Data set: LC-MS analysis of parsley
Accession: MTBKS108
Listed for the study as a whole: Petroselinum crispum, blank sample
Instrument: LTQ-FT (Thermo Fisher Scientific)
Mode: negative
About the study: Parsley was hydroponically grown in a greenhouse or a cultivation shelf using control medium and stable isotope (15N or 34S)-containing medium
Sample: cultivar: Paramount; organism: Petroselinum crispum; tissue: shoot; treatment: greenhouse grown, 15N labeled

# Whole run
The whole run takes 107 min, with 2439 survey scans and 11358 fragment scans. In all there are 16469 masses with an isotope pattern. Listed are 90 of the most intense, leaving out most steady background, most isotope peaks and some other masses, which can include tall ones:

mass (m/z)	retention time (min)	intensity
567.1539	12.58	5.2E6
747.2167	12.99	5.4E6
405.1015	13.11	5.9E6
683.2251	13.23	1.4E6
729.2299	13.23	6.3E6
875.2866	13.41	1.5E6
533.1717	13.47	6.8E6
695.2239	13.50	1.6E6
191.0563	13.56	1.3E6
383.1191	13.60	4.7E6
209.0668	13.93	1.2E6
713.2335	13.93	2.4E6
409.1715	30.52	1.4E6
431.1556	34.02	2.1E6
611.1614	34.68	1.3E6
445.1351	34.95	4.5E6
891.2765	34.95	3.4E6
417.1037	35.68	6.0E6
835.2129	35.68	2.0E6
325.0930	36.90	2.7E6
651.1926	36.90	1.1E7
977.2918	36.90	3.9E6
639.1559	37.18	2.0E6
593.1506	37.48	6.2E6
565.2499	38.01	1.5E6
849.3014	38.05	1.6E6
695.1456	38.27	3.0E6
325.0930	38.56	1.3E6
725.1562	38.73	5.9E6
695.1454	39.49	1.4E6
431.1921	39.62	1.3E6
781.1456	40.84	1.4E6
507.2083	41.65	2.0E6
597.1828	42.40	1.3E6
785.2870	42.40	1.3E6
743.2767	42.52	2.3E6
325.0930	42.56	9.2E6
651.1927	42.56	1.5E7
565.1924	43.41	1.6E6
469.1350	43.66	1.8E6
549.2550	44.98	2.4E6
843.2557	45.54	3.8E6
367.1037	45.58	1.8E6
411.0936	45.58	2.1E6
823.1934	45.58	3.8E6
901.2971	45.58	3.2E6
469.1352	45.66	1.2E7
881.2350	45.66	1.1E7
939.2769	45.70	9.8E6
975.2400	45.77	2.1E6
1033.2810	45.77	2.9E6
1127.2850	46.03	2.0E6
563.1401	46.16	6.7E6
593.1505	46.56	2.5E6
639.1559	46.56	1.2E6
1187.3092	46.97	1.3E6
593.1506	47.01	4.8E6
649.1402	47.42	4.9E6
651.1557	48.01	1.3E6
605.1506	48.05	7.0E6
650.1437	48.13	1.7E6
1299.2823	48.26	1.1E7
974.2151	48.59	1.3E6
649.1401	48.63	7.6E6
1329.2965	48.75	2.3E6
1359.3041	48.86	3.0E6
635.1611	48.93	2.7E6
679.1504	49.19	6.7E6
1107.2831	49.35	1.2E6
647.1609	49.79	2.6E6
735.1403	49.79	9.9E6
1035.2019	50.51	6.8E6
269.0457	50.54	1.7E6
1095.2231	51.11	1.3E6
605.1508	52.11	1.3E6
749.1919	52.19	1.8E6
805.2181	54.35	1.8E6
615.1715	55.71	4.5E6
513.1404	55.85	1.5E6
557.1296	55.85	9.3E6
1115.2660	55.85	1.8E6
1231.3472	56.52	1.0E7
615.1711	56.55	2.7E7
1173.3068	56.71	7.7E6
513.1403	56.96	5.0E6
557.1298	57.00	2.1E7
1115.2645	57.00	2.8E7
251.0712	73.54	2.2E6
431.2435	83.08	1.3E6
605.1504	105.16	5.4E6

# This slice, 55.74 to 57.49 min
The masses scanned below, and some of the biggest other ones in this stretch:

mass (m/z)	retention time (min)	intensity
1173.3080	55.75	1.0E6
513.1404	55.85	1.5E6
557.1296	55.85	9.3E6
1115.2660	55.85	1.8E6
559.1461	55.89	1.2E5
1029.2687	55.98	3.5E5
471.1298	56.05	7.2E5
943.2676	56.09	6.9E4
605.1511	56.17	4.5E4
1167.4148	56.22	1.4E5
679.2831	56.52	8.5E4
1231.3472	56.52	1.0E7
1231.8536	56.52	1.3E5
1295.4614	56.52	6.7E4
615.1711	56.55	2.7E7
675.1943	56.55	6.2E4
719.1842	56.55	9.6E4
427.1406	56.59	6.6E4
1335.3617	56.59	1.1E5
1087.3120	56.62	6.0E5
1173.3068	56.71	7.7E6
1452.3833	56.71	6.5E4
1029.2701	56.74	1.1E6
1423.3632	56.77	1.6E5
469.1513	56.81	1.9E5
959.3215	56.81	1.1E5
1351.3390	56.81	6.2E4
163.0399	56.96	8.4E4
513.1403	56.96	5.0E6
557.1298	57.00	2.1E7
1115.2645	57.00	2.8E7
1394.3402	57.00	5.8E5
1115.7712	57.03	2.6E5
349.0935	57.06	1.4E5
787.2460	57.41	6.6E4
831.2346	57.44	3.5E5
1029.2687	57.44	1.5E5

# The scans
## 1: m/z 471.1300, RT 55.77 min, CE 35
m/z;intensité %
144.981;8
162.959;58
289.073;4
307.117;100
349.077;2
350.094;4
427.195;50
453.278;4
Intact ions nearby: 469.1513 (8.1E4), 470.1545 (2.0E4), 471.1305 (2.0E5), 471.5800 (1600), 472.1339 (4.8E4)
Ion formula C24H23O10-; adduct and structure open. This scan alone may not settle the call. Much of the strong signal is not assigned to this ion.

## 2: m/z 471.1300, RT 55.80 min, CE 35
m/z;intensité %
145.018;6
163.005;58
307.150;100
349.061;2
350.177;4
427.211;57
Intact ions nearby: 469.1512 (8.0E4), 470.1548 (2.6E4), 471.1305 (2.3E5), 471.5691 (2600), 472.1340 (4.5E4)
Ion formula C24H23O10-; adduct and structure open. This scan alone may not settle the call. Much of the strong signal is not assigned to this ion.

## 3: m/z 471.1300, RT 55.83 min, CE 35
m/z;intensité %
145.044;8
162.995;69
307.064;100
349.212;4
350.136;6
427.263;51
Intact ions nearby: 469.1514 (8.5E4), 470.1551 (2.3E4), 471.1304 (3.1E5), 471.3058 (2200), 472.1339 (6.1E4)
Ion formula C24H23O10-; adduct and structure open. This scan alone may not settle the call. Much of the strong signal is not assigned to this ion.

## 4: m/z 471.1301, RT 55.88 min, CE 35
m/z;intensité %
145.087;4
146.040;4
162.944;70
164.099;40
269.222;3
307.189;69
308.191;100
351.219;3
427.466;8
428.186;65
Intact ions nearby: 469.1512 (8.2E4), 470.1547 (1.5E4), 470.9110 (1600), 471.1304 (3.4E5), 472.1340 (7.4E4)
Ion formula C24H23O10-; adduct and structure open. This scan alone may not settle the call. Much of the strong signal is not assigned to this ion.

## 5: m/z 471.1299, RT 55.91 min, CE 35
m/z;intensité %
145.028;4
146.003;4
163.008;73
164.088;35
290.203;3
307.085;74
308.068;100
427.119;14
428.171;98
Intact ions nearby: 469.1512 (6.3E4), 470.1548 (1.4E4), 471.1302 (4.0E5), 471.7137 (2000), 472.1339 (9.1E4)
Ion formula C24H23O10-; adduct and structure open. This scan alone may not settle the call. Much of the strong signal is not assigned to this ion.

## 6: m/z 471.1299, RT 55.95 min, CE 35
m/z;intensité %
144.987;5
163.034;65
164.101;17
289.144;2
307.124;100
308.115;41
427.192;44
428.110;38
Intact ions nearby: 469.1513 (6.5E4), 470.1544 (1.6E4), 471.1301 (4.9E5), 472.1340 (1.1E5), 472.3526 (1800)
Ion formula C24H23O10-; adduct and structure open. This scan alone may not settle the call. Much of the strong signal is not assigned to this ion.

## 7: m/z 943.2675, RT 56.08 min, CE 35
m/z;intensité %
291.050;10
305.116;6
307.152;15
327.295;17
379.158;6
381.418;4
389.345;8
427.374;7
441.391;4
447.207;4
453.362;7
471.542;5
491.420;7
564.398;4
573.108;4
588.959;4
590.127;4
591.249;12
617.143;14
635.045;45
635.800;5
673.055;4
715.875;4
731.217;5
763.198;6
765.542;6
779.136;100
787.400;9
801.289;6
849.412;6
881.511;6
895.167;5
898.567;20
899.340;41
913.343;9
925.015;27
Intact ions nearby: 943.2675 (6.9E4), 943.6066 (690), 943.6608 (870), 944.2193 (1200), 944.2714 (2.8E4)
Tentative composition C48H47O20-. This scan alone may not settle the call. Much of the strong signal is not assigned to this ion.

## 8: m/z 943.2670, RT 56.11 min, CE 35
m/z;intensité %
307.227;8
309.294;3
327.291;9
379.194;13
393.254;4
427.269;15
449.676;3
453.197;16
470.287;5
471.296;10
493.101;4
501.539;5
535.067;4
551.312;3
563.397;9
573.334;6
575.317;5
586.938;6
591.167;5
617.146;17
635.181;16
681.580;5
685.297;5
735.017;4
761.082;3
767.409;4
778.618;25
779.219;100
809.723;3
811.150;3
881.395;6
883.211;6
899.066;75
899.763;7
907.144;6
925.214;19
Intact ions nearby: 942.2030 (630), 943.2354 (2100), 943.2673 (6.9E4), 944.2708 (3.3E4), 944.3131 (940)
Assigned product ions: 779.219 C39H39O17-, 635.181 C26H35O18-, 617.146 C36H25O10-, 307.227 C19H31O3-. Tentative composition C48H47O20-.

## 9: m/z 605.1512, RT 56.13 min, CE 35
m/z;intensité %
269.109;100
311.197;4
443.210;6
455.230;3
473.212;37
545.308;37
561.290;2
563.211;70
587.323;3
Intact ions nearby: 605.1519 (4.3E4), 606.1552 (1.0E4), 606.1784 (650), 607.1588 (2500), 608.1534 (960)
Tentative composition C28H29O15-. This scan alone may not settle the call. Much of the strong signal is not assigned to this ion.

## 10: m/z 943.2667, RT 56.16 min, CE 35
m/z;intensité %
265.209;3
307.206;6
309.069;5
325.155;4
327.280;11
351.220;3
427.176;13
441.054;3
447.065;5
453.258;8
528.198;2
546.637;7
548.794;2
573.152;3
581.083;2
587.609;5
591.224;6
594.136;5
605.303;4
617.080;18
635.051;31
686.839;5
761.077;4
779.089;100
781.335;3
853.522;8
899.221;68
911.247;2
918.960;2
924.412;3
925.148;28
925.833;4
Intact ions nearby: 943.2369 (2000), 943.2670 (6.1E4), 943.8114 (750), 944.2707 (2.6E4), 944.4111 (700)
Tentative composition C48H47O20-. This scan alone may not settle the call. Much of the strong signal is not assigned to this ion.

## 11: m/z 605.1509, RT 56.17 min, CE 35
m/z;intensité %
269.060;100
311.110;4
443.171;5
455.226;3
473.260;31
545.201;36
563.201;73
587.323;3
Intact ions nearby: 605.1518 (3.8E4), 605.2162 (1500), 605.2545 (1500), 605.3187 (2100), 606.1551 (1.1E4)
Tentative composition C28H29O15-. Much of the strong signal is not assigned to this ion.

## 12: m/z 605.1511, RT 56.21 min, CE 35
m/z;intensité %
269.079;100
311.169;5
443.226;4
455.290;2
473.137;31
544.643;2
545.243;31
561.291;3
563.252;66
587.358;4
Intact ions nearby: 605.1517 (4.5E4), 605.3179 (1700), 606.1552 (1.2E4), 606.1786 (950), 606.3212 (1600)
Tentative composition C28H29O15-. Much of the strong signal is not assigned to this ion.

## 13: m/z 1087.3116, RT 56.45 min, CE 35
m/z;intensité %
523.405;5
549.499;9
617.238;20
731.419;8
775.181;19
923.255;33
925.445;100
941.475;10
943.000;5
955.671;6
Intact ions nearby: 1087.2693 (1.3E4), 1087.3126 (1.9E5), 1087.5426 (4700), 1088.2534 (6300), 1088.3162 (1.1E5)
Tentative composition C54H55O24-. This scan alone may not settle the call. Much of the strong signal is not assigned to this ion.

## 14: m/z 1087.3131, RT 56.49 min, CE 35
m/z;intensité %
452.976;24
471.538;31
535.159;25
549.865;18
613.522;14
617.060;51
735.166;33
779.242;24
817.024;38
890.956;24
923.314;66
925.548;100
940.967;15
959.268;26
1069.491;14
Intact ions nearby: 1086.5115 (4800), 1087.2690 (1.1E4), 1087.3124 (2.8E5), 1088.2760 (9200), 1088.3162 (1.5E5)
Tentative composition C54H55O24-. This scan alone may not settle the call.

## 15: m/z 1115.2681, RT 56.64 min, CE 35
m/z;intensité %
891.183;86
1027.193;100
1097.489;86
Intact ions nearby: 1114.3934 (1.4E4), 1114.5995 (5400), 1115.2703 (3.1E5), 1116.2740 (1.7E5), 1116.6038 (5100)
Tentative composition C54H51O26-. This scan alone may not settle the call.

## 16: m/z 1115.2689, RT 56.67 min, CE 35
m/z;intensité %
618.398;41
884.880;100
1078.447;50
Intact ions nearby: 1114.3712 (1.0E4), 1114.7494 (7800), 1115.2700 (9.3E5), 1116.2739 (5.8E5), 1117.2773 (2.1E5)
Tentative composition C54H51O26-. This scan alone may not settle the call. Much of the strong signal is not assigned to this ion.

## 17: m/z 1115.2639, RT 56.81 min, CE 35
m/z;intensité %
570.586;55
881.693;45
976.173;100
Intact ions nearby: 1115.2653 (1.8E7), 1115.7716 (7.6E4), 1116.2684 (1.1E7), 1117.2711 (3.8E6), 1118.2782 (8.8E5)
Tentative composition C54H51O26-. This scan alone may not settle the call. Much of the strong signal is not assigned to this ion.

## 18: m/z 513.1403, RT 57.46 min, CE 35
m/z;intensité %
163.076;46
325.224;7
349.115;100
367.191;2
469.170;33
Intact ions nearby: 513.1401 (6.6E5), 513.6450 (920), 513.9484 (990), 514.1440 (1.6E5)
Formula candidates: C16H34O14PS-, score 0.44. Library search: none.

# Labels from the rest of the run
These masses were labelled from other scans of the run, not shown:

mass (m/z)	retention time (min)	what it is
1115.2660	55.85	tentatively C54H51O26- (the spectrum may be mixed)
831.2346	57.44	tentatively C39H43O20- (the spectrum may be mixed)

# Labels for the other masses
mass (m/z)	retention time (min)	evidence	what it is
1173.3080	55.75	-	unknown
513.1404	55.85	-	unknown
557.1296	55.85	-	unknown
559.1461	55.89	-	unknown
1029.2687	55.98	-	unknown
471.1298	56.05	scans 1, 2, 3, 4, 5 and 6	probably C24H23O10- (the spectrum may be mixed)
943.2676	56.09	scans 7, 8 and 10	tentatively C48H47O20- (the spectrum may be mixed)
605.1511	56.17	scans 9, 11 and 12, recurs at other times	tentatively C28H29O15- (the spectrum may be mixed) (perhaps background, or a peak's tail)
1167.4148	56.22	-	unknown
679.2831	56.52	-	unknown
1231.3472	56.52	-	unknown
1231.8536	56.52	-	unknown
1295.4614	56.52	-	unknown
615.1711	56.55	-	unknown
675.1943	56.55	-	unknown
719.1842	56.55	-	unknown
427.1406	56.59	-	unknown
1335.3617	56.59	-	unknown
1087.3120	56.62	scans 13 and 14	tentatively C54H55O24- (the spectrum may be mixed)
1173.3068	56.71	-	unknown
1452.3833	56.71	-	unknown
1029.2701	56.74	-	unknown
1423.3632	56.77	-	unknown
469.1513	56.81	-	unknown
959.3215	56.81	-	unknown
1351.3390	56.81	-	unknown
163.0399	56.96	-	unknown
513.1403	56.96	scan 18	unknown
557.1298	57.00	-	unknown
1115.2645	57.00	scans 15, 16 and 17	tentatively C54H51O26-
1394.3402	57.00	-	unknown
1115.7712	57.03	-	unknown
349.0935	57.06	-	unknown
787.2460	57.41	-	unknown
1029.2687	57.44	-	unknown